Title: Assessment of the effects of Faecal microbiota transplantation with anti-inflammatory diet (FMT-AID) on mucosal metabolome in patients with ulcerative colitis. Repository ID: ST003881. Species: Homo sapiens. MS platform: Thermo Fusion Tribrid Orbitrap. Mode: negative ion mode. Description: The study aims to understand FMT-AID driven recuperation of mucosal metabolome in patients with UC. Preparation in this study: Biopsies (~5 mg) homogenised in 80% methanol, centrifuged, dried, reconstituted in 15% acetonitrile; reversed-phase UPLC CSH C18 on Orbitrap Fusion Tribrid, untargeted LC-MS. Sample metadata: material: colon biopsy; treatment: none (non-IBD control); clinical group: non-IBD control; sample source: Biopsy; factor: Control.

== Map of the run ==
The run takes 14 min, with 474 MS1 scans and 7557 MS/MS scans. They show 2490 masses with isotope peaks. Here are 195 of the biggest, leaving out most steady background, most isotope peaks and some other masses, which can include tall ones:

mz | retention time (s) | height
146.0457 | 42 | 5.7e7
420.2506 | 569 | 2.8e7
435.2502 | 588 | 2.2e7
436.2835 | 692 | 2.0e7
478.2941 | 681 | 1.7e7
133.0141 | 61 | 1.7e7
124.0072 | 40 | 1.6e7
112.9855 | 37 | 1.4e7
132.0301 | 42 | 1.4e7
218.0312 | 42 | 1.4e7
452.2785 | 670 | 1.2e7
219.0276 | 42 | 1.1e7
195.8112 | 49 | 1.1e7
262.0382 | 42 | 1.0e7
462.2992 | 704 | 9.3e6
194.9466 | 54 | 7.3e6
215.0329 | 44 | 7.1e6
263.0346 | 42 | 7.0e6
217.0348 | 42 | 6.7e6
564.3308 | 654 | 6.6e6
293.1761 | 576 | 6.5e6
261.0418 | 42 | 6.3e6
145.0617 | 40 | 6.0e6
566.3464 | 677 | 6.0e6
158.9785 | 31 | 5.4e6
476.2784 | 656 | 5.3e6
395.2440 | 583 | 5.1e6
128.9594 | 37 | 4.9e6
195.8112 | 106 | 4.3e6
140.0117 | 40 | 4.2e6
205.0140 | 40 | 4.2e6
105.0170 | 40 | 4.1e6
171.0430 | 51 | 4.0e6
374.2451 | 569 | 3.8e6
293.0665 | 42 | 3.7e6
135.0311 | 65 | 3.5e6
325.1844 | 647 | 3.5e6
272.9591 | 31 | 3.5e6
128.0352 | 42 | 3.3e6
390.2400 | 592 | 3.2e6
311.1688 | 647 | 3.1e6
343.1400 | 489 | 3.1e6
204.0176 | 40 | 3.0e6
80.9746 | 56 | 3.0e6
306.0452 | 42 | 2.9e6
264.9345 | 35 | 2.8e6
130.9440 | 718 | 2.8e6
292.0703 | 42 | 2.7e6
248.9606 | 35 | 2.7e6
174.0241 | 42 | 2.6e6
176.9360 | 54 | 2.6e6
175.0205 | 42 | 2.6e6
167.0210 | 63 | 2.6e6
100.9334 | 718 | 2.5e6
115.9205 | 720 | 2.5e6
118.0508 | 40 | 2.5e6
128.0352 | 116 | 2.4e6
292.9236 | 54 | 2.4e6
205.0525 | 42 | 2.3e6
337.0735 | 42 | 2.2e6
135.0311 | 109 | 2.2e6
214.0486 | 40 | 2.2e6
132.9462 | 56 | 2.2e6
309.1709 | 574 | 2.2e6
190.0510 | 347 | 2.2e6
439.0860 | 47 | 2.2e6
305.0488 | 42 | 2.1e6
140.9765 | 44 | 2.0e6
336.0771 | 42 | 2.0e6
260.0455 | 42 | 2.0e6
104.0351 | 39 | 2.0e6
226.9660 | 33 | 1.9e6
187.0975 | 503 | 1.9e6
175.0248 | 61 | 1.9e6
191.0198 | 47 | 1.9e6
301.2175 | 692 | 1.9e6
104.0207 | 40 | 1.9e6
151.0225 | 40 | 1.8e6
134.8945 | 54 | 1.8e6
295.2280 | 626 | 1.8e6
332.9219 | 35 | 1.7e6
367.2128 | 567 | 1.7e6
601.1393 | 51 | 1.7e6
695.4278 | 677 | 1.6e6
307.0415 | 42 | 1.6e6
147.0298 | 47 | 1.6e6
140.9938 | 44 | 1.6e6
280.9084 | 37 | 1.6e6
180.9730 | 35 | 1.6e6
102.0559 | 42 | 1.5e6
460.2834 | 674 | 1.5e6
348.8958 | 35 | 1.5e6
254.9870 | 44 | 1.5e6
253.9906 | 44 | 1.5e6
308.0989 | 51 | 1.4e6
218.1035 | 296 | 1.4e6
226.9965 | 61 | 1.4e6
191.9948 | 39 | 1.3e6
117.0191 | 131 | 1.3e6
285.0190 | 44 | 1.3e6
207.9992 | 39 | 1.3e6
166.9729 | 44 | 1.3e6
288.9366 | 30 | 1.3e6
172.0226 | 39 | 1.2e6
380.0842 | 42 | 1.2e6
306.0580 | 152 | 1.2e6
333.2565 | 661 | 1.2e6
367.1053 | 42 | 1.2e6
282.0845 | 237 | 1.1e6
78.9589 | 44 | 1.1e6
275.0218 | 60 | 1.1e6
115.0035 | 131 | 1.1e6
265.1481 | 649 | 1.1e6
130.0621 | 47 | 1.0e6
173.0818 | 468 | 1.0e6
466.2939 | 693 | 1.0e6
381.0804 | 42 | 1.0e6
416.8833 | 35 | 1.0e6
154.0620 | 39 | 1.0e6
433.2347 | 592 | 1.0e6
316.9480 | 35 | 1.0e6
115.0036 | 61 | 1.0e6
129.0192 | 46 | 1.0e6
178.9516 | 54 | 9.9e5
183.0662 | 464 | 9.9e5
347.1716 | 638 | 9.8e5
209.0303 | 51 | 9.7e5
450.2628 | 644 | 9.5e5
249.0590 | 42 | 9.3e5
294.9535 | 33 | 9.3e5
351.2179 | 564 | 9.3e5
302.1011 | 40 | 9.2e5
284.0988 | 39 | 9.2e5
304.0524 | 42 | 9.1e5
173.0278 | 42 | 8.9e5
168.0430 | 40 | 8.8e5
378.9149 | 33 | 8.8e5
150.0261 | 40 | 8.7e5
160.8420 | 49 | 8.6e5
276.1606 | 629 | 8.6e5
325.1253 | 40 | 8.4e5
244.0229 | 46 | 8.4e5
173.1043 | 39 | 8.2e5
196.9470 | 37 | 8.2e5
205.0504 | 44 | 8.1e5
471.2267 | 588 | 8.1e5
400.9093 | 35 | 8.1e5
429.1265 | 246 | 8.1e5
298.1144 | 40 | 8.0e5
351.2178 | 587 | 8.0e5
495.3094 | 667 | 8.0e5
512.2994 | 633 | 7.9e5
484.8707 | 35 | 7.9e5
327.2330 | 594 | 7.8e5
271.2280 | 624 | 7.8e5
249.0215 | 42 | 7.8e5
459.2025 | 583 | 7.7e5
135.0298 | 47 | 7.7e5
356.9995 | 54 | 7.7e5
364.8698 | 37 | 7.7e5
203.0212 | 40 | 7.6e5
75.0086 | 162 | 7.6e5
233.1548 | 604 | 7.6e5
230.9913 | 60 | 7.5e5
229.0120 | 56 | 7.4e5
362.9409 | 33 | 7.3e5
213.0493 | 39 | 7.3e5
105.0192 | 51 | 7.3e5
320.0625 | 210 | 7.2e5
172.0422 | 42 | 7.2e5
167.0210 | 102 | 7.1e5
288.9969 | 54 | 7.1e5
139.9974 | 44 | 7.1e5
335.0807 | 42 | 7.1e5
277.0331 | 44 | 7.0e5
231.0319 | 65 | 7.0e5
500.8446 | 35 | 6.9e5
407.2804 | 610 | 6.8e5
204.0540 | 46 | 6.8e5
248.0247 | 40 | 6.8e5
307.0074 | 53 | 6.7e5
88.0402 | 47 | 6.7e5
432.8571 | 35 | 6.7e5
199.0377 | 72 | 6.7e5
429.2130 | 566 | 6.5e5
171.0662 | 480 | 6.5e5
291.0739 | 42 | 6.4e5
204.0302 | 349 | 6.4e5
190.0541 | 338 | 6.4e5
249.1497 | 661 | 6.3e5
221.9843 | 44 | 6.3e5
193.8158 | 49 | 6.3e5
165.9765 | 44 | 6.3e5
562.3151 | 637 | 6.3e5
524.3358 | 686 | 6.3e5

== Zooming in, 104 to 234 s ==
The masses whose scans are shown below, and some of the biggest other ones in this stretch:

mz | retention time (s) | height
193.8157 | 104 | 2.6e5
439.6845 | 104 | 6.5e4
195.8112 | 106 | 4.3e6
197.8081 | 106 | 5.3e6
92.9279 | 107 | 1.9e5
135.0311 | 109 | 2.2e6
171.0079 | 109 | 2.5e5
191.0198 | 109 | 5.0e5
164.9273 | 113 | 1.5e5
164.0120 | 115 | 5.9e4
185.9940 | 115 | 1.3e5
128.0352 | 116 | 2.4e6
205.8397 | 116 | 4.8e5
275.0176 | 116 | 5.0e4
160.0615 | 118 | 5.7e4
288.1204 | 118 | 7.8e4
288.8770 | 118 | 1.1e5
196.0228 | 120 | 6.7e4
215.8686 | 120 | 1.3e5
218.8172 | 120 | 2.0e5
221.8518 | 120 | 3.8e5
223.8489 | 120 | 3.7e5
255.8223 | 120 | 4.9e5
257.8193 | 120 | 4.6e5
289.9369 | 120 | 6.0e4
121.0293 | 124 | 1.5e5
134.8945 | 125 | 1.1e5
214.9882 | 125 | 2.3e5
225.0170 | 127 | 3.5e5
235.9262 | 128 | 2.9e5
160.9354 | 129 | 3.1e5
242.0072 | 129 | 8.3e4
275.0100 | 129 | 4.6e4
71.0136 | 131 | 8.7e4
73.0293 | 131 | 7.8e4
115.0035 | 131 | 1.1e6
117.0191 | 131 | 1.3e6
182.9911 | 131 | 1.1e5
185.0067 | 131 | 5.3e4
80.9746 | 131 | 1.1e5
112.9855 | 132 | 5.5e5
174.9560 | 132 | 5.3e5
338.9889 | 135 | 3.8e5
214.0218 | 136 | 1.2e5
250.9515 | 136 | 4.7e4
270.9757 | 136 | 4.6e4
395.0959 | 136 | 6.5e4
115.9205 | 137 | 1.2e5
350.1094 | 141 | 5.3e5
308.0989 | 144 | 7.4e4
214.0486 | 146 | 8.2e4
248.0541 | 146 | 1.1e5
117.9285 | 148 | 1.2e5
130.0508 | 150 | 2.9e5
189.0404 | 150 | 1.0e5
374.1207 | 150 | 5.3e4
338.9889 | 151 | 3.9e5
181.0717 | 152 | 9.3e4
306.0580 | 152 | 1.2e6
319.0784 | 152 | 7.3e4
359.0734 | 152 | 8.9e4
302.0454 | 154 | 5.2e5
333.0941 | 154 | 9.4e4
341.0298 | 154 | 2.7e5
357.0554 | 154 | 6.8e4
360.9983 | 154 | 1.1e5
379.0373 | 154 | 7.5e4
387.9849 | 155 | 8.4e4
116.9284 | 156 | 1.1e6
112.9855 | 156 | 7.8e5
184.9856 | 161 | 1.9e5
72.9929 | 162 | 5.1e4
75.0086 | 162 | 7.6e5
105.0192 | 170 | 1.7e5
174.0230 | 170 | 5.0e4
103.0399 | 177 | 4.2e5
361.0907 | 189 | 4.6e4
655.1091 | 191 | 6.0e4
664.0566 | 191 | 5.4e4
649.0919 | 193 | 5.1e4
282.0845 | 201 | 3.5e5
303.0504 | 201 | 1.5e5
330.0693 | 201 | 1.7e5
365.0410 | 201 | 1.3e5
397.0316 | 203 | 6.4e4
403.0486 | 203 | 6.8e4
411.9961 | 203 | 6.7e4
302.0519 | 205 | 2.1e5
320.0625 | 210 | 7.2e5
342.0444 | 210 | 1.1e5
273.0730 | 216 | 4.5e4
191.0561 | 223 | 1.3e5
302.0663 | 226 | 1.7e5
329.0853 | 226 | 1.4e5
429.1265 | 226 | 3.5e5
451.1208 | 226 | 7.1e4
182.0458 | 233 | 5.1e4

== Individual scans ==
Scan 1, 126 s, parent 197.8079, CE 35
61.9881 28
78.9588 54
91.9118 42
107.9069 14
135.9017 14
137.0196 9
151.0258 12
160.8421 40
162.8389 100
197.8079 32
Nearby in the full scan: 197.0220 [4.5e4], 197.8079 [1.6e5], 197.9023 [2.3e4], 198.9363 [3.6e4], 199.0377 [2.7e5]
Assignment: Likely inorganic or metal-containing ion.

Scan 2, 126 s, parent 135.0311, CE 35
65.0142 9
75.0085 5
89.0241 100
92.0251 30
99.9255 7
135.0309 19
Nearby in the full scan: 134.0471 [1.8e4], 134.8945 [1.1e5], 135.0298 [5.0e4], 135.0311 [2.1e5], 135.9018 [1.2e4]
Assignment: The ion is C5H3N4O-.

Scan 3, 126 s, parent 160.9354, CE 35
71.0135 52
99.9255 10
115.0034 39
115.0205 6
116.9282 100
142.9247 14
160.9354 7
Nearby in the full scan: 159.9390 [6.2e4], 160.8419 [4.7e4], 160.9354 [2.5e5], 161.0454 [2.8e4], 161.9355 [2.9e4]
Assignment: Probably not a sample metabolite as such: iron adduct ion, FeCH3N3OS-.

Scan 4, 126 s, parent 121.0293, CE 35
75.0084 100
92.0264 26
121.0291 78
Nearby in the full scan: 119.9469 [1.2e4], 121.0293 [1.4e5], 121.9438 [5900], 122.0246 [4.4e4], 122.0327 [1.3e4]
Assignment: The ion is C7H5O2-. This scan alone may not settle the call.

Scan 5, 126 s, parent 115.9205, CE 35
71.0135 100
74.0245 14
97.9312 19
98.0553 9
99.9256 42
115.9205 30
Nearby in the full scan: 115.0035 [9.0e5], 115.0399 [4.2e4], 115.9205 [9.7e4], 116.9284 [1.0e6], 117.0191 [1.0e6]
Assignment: Likely inorganic or metal-containing ion.

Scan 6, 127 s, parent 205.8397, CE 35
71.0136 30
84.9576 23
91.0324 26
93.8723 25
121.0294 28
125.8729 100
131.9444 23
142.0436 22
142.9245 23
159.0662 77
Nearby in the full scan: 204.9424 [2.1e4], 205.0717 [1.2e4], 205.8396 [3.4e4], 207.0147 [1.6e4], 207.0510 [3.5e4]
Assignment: Likely inorganic or metal-containing ion. This scan alone may not settle the call.

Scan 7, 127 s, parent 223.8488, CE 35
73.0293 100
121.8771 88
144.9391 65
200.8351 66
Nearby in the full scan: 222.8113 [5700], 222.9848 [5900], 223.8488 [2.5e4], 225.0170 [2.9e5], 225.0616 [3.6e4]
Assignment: Likely inorganic or metal-containing ion.

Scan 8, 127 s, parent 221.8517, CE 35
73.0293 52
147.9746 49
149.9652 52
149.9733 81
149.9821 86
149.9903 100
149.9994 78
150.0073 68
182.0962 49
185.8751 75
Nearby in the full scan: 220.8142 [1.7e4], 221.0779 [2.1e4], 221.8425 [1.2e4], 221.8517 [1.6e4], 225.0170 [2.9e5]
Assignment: Likely inorganic or metal-containing ion. This scan alone may not settle the call. The spectrum may be mixed.

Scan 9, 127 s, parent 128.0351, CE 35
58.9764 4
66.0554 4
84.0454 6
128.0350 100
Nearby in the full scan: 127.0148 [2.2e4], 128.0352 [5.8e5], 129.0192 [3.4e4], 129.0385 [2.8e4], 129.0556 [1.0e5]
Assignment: The ion is C5H6NO3-. This scan alone may not settle the call.

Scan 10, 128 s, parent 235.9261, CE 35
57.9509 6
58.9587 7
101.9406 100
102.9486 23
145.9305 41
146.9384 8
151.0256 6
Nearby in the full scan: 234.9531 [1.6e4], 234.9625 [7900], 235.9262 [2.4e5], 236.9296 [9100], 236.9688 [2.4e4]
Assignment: Likely inorganic or metal-containing ion.

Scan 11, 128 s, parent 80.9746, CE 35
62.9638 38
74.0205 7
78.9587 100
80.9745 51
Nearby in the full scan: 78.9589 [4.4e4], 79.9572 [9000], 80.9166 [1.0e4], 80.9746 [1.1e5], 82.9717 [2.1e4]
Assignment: The ion is H2O3P-. Possibly formed in the source.

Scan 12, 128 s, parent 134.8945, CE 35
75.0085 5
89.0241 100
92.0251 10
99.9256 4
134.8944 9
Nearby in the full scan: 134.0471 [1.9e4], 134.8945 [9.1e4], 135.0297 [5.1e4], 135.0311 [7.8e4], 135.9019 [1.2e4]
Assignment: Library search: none. No formula scored well. The spectrum may be mixed.

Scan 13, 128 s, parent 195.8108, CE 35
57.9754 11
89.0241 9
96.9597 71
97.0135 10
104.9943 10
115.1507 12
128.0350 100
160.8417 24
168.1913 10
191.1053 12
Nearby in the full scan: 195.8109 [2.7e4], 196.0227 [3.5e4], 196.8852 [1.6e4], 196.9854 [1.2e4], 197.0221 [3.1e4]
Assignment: Likely inorganic or metal-containing ion. This scan alone may not settle the call. The spectrum may be mixed.

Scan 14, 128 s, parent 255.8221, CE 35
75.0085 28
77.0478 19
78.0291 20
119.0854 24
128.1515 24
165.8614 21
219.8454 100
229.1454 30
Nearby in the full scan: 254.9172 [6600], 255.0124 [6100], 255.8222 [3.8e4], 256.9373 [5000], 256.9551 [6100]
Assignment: Likely inorganic or metal-containing ion. This scan alone may not settle the call.

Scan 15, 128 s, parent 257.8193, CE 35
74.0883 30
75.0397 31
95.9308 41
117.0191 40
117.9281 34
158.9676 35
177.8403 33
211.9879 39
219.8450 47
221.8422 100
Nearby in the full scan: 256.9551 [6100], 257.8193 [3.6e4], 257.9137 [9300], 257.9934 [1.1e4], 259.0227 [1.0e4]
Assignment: Likely inorganic or metal-containing ion.

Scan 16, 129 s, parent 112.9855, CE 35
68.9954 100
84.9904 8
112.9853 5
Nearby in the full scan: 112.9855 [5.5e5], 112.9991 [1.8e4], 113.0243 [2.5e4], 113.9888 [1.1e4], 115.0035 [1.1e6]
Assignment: [M-H]- of C2HF3O2; best candidate, uncertain: Trifluoroacetic acid, O=C(O)C(F)(F)F. Likely class: Carboxylic acids and derivatives.
Peak assignments: 68.9954 CF3- (CO2 lost); 84.9904 CF3O- (CO lost); 112.9853 C2F3O2- precursor
Structure candidates for C2HF3O2 [M-H]-, most likely first: Trifluoroacetic acid, O=C(O)C(F)(F)F (0.60); not listed (0.40)

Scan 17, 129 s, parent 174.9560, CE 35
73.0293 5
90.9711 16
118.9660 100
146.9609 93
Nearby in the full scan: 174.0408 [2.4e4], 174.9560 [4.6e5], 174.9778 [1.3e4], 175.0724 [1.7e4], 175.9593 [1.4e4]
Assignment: Probably not a sample metabolite as such: calcium adduct ion, CaC3H3O6-.

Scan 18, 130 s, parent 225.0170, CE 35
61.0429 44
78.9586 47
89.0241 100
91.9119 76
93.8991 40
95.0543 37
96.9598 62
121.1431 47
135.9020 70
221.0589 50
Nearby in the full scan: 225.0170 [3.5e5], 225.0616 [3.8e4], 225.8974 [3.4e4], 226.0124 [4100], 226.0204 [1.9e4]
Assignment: Tentative composition C6H10O7P-. This scan alone may not settle the call. Some main peaks are unassigned, so the spectrum may be mixed.

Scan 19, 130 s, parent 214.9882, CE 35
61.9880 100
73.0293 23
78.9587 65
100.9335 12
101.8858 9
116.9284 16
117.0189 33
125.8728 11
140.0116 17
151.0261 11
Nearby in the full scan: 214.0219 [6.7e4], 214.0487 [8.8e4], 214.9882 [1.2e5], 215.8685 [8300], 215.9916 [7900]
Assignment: Comes out with scan 18, and the two masses fit one molecule, C5H9O5P, as [M+HCOO]- there and [M+Cl]- here. Without that clue: Likely inorganic or metal-containing ion. This scan alone may not settle the call.

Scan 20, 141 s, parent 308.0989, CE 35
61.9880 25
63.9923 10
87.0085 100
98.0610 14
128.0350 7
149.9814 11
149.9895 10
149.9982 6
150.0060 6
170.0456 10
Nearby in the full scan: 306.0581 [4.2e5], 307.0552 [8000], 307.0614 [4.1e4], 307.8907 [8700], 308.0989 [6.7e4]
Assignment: The ion is C11H18NO9-.
Peak assignments: 87.0085 C3H3O3-; 98.0610 C5H8NO-; 128.0350 C5H6NO3-; 170.0456 C7H8NO4-

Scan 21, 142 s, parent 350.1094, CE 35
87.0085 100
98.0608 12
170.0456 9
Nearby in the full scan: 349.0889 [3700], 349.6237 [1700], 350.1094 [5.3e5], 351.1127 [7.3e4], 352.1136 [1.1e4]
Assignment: Likely formula C13H21NO10 ([M-H]-, ion C13H20NO10-).
Peak assignments: 87.0085 C3H3O3-; 98.0608 C5H8NO-; 170.0456 C7H8NO4-
Structure candidates for C13H21NO10 [M-H]-, most likely first: N-Acetyl-9-O-acetylneuraminic acid, CC(=O)NC1C(O)CC(O)(C(=O)O)OC1C(O)C(O)COC(C)=O (0.47); 7-O-Acetyl-N-acetylneuraminic acid, CC(=O)NC1C(O)CC(O)(C(=O)O)OC1C(OC(C)=O)C(O)CO (0.10); CC(=O)NC(C(O)CC(=O)C(=O)O)C(O)C(O)C(O)COC(C)=O (0.05); CC(=O)NC1C(O)CC(O)(C(=O)O)OC1C(O)C(CO)OC(C)=O (0.04); CC(=O)NC1C(OC(C)=O)CC(O)(C(=O)O)OC1C(O)C(O)CO (0.03); not listed (0.31)

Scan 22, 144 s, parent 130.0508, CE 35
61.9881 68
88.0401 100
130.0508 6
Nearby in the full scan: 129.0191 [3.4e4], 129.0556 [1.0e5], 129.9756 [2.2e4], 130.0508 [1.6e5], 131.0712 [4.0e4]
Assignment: The ion is C5H8NO3-.
Peak assignments: 88.0401 C3H6NO2- (C2H2O lost); 130.0508 C5H8NO3- precursor

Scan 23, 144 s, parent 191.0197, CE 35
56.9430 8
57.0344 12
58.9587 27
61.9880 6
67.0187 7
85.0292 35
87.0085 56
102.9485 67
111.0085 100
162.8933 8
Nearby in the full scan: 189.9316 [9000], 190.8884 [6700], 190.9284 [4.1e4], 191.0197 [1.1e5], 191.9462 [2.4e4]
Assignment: Neutral formula C6H8O7 ([M-H]-); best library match Citric acid, SMILES O=C(O)CC(O)(CC(=O)O)C(=O)O.
Peak assignments: 57.0344 C3H5O-; 67.0187 C4H3O-; 85.0292 C4H5O2-; 87.0085 C3H3O3-; 111.0085 C5H3O3- (CH4O4 lost)

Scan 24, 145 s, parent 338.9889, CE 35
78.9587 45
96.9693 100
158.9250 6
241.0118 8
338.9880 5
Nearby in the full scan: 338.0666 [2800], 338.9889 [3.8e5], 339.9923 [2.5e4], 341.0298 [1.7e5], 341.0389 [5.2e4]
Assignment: Likely formula C6H14O12P2 ([M-H]-, ion C6H13O12P2-).
Peak assignments: 78.9587 O3P-; 96.9693 H2O4P-; 241.0118 C6H10O8P- (H3PO4 lost); 338.9880 C6H13O12P2- precursor

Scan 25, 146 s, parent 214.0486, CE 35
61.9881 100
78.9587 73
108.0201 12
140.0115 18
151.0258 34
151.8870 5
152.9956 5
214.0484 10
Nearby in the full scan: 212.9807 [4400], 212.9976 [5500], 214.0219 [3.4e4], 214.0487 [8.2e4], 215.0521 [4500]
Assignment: The ion is C5H13NO6P-.
Peak assignments: 78.9587 O3P-; 140.0115 C2H7NO4P- (C3H6O2 lost); 152.9956 C3H6O5P- (C2H7NO lost); 214.0484 C5H13NO6P- precursor

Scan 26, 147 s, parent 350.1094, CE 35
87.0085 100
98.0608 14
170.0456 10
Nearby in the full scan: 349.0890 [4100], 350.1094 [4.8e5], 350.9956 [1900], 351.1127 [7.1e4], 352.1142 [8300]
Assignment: Likely formula C13H21NO10 ([M-H]-, ion C13H20NO10-).
Peak assignments: 87.0085 C3H3O3-; 98.0608 C5H8NO-; 170.0456 C7H8NO4-
Structure candidates for C13H21NO10 [M-H]-, most likely first: N-Acetyl-9-O-acetylneuraminic acid, CC(=O)NC1C(O)CC(O)(C(=O)O)OC1C(O)C(O)COC(C)=O (0.47); 7-O-Acetyl-N-acetylneuraminic acid, CC(=O)NC1C(O)CC(O)(C(=O)O)OC1C(OC(C)=O)C(O)CO (0.10); CC(=O)NC(C(O)CC(=O)C(=O)O)C(O)C(O)C(O)COC(C)=O (0.05); CC(=O)NC1C(O)CC(O)(C(=O)O)OC1C(O)C(CO)OC(C)=O (0.04); CC(=O)NC1C(OC(C)=O)CC(O)(C(=O)O)OC1C(O)C(O)CO (0.03); not listed (0.31)

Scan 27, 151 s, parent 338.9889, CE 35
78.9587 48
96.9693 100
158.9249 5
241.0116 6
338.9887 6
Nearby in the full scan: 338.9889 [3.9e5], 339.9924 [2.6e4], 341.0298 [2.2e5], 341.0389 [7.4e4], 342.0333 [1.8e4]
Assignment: Likely formula C6H14O12P2 ([M-H]-, ion C6H13O12P2-). Likely class: Organooxygen compounds.
Peak assignments: 78.9587 O3P-; 96.9693 H2O4P-; 241.0116 C6H10O8P- (H3PO4 lost); 338.9887 C6H13O12P2- precursor

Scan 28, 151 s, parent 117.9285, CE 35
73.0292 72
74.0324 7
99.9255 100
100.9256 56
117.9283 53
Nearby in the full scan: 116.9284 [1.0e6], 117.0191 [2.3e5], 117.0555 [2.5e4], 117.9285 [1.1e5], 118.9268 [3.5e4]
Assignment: Likely inorganic or metal-containing ion. This scan alone may not settle the call.

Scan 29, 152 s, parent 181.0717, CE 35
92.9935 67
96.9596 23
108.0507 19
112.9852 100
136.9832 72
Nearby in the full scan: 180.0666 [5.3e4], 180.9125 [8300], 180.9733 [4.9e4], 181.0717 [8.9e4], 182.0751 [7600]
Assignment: Tentative composition C6H13O6-. Some main peaks are unassigned, so the spectrum may be mixed.

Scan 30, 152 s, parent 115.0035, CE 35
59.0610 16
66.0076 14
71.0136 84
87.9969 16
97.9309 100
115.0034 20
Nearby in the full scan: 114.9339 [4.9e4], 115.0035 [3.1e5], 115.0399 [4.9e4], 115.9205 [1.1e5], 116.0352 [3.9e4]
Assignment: The ion is C4H3O4-. This scan alone may not settle the call.

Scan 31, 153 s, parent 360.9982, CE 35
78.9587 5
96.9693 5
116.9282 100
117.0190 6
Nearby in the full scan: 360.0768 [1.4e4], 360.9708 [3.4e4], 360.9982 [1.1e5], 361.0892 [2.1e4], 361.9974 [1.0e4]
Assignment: Likely inorganic or metal-containing ion.

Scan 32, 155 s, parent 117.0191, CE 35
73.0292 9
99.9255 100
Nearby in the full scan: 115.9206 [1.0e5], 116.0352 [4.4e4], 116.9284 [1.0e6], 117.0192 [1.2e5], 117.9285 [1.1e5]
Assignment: The ion is C4H5O4-. Some main peaks are unassigned, so the spectrum may be mixed. The spectrum may be mixed.

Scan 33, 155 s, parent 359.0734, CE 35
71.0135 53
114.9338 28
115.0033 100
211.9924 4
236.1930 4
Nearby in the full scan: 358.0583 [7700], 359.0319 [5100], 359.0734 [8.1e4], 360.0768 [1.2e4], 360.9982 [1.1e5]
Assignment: Tentative composition C13H15N2O10-.
Peak assignments: 71.0135 C3H3O2-; 115.0033 C4H3O4-

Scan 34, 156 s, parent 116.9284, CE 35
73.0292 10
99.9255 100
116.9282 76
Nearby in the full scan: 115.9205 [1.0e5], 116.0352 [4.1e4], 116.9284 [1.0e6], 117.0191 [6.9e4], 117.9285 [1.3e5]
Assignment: Likely inorganic or metal-containing ion.

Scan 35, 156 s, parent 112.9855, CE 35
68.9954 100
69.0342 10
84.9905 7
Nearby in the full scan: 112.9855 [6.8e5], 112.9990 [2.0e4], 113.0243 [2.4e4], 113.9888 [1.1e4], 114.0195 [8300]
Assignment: Likely Trifluoroacetic acid, O=C(O)C(F)(F)F (C2HF3O2, [M-H]-). Likely class: Carboxylic acids and derivatives.
Peak assignments: 68.9954 CF3- (CO2 lost); 84.9905 CF3O- (CO lost)
Structure candidates for C2HF3O2 [M-H]-, most likely first: Trifluoroacetic acid, O=C(O)C(F)(F)F (0.81); not listed (0.19)

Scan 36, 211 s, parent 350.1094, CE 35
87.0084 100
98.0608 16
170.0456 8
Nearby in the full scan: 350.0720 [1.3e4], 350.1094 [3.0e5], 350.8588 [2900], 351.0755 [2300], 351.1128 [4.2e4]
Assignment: Likely formula C13H21NO10 ([M-H]-, ion C13H20NO10-). Likely class: Organooxygen compounds.
Peak assignments: 87.0084 C3H3O3-; 98.0608 C5H8NO-; 170.0456 C7H8NO4-
Structure candidates for C13H21NO10 [M-H]-, most likely first: N-Acetyl-9-O-acetylneuraminic acid, CC(=O)NC1C(O)CC(O)(C(=O)O)OC1C(O)C(O)COC(C)=O (0.47); 7-O-Acetyl-N-acetylneuraminic acid, CC(=O)NC1C(O)CC(O)(C(=O)O)OC1C(OC(C)=O)C(O)CO (0.10); CC(=O)NC(C(O)CC(=O)C(=O)O)C(O)C(O)C(O)COC(C)=O (0.05); CC(=O)NC1C(O)CC(O)(C(=O)O)OC1C(O)C(CO)OC(C)=O (0.04); CC(=O)NC1C(OC(C)=O)CC(O)(C(=O)O)OC1C(O)C(O)CO (0.03); not listed (0.31)

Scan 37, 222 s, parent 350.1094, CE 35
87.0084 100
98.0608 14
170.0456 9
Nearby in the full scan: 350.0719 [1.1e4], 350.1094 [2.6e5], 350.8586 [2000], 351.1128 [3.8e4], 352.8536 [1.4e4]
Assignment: Likely formula C13H21NO10 ([M-H]-, ion C13H20NO10-).
Peak assignments: 87.0084 C3H3O3-; 98.0608 C5H8NO-; 170.0456 C7H8NO4-
Structure candidates for C13H21NO10 [M-H]-, most likely first: N-Acetyl-9-O-acetylneuraminic acid, CC(=O)NC1C(O)CC(O)(C(=O)O)OC1C(O)C(O)COC(C)=O (0.47); 7-O-Acetyl-N-acetylneuraminic acid, CC(=O)NC1C(O)CC(O)(C(=O)O)OC1C(OC(C)=O)C(O)CO (0.10); CC(=O)NC(C(O)CC(=O)C(=O)O)C(O)C(O)C(O)COC(C)=O (0.05); CC(=O)NC1C(O)CC(O)(C(=O)O)OC1C(O)C(CO)OC(C)=O (0.04); CC(=O)NC1C(OC(C)=O)CC(O)(C(=O)O)OC1C(O)C(O)CO (0.03); not listed (0.31)

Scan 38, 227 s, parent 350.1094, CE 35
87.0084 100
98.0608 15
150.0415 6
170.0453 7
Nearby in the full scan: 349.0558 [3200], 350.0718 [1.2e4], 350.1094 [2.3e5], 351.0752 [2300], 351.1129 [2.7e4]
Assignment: Likely formula C13H21NO10 ([M-H]-, ion C13H20NO10-). Likely class: Organooxygen compounds.
Peak assignments: 87.0084 C3H3O3-; 98.0608 C5H8NO-; 170.0453 C7H8NO4-
Structure candidates for C13H21NO10 [M-H]-, most likely first: N-Acetyl-9-O-acetylneuraminic acid, CC(=O)NC1C(O)CC(O)(C(=O)O)OC1C(O)C(O)COC(C)=O (0.47); 7-O-Acetyl-N-acetylneuraminic acid, CC(=O)NC1C(O)CC(O)(C(=O)O)OC1C(OC(C)=O)C(O)CO (0.10); CC(=O)NC(C(O)CC(=O)C(=O)O)C(O)C(O)C(O)COC(C)=O (0.05); CC(=O)NC1C(O)CC(O)(C(=O)O)OC1C(O)C(CO)OC(C)=O (0.04); CC(=O)NC1C(OC(C)=O)CC(O)(C(=O)O)OC1C(O)C(O)CO (0.03); not listed (0.31)

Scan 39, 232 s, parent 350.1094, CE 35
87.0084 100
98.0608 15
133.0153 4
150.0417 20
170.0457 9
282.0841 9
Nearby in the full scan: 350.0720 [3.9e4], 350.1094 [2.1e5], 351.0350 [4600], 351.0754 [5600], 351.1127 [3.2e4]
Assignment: Likely formula C13H21NO10 ([M-H]-, ion C13H20NO10-).
Peak assignments: 87.0084 C3H3O3-; 98.0608 C5H8NO-; 170.0457 C7H8NO4-
Structure candidates for C13H21NO10 [M-H]-, most likely first: N-Acetyl-9-O-acetylneuraminic acid, CC(=O)NC1C(O)CC(O)(C(=O)O)OC1C(O)C(O)COC(C)=O (0.47); 7-O-Acetyl-N-acetylneuraminic acid, CC(=O)NC1C(O)CC(O)(C(=O)O)OC1C(OC(C)=O)C(O)CO (0.10); CC(=O)NC(C(O)CC(=O)C(=O)O)C(O)C(O)C(O)COC(C)=O (0.05); CC(=O)NC1C(O)CC(O)(C(=O)O)OC1C(O)C(CO)OC(C)=O (0.04); CC(=O)NC1C(OC(C)=O)CC(O)(C(=O)O)OC1C(O)C(O)CO (0.03); not listed (0.31)

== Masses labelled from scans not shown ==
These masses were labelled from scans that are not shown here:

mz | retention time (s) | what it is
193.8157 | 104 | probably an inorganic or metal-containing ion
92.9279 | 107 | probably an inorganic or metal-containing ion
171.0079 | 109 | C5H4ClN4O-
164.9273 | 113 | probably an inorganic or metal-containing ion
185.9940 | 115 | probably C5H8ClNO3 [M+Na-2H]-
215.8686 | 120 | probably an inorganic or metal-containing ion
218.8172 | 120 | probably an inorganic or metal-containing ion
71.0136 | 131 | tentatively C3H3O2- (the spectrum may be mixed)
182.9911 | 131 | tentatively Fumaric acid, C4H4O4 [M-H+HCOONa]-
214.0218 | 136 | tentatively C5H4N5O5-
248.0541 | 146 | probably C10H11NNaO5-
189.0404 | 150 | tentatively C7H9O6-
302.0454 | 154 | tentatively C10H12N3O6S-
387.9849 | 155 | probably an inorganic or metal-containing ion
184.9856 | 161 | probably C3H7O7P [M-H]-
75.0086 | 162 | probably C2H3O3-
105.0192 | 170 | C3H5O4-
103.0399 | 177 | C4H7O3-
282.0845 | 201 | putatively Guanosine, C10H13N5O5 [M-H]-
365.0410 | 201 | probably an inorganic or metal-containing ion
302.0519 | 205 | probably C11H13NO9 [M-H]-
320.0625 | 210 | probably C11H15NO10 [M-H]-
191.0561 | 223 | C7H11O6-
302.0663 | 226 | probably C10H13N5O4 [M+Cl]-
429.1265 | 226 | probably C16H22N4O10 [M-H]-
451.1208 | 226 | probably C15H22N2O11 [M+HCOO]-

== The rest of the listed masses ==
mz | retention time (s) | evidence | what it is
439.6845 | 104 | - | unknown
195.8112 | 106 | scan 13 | probably an inorganic or metal-containing ion
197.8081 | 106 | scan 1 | probably an inorganic or metal-containing ion
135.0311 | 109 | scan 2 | probably C5H3N4O-
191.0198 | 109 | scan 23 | putatively Citric acid, C6H8O7 [M-H]-
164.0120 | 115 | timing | probably [M-H]- of the molecule that gives 185.9940 (C5H8ClNO3)
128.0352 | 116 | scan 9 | probably C5H6NO3-, which with 196.0228 fits [M-H]- of C5H7NO3
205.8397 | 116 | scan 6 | probably an inorganic or metal-containing ion
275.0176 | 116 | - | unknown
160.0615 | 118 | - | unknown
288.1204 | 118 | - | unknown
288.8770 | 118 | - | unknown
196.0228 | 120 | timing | probably [M-H+HCOONa]- of the molecule that gives 128.0352 (C5H7NO3)
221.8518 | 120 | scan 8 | probably an inorganic or metal-containing ion
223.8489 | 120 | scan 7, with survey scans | probably an isotope peak of 221.8518
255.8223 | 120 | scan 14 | probably an inorganic or metal-containing ion
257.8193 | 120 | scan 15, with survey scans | probably an isotope peak of 255.8223
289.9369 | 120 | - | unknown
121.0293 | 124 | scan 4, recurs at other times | probably C7H5O2- (perhaps background, or a peak's tail)
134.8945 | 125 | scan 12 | unknown
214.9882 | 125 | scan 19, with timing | probably [M+Cl]- of the molecule that gives 225.0170 (tentatively C5H9O5P)
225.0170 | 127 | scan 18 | tentatively C6H10O7P- (the spectrum may be mixed), which with 214.9882 and 242.0072 fits [M+HCOO]- of C5H9O5P
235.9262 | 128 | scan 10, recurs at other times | probably an inorganic or metal-containing ion (perhaps background, or a peak's tail)
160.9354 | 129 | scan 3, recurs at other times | probably an iron adduct ion (perhaps background, or a peak's tail)
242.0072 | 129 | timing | probably [M+NO3]- of the molecule that gives 225.0170 (tentatively C5H9O5P)
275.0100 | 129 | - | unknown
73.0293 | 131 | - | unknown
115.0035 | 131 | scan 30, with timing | probably [M-H]- of the molecule that gives 182.9911 (tentatively Fumaric acid)
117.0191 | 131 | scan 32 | probably C4H5O4- (the spectrum may be mixed)
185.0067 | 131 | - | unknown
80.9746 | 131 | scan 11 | probably H2O3P-
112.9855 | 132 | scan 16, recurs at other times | tentatively Trifluoroacetic acid, C2HF3O2 [M-H]-, usually a lab contaminant (perhaps background, or a peak's tail)
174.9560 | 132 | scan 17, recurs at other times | probably a calcium adduct ion (perhaps background, or a peak's tail)
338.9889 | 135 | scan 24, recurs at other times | probably C6H14O12P2 [M-H]- (perhaps background, or a peak's tail)
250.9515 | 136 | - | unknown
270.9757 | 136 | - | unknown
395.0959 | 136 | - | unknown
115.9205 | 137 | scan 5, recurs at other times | probably an inorganic or metal-containing ion (perhaps background, or a peak's tail)
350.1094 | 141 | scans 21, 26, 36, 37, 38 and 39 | probably C13H21NO10 [M-H]-
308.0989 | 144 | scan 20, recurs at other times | C11H18NO9- (perhaps background, or a peak's tail)
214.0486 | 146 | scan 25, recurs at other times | C5H13NO6P- (perhaps background, or a peak's tail)
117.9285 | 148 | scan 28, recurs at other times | probably an inorganic or metal-containing ion (perhaps background, or a peak's tail)
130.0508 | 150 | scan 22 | C5H8NO3-
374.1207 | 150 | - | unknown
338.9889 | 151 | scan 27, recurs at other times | probably C6H14O12P2 [M-H]- (perhaps background, or a peak's tail)
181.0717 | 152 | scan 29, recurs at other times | tentatively C6H13O6- (the spectrum may be mixed) (perhaps background, or a peak's tail)
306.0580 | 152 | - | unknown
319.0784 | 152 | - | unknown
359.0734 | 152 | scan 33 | tentatively C13H15N2O10-
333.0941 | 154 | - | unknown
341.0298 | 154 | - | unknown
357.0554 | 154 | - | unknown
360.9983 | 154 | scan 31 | probably an inorganic or metal-containing ion
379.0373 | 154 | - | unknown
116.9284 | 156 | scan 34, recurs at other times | probably an inorganic or metal-containing ion (perhaps background, or a peak's tail)
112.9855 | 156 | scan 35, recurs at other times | likely Trifluoroacetic acid, C2HF3O2 [M-H]-, usually a lab contaminant (perhaps background, or a peak's tail)
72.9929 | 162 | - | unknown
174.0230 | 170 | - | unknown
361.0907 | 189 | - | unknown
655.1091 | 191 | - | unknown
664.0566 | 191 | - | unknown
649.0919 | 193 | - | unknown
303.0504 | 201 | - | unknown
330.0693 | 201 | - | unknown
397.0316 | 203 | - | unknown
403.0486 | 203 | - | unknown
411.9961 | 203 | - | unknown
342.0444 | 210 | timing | probably [M+Na-2H]- of the molecule that gives 320.0625 (C11H15NO10)
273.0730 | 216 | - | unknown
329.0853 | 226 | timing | probably [M+NO3]- of the molecule that gives 302.0663 (C10H13N5O4)
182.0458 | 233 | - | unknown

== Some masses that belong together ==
- At 115 s, 2 masses probably come from one molecule, C5H8ClNO3: 185.9940 [M+Na-2H]- and 164.0120 [M-H]-.
- At 116 s, 2 masses probably come from one molecule, C5H7NO3: 128.0352 [M-H]- and 196.0228 [M-H+HCOONa]-.
- At 127 s, 3 masses probably come from one molecule, C5H9O5P: 225.0170 [M+HCOO]-, 214.9882 [M+Cl]- and 242.0072 [M+NO3]-.
- At 131 s, 2 masses probably come from one molecule, tentatively Fumaric acid (C4H4O4): 182.9911 [M-H+HCOONa]- and 115.0035 [M-H]-.
- At 210 s, 2 masses probably come from one molecule, C11H15NO10: 320.0625 [M-H]- and 342.0444 [M+Na-2H]-.
- At 226 s, 2 masses probably come from one molecule, C10H13N5O4: 302.0663 [M+Cl]- and 329.0853 [M+NO3]-.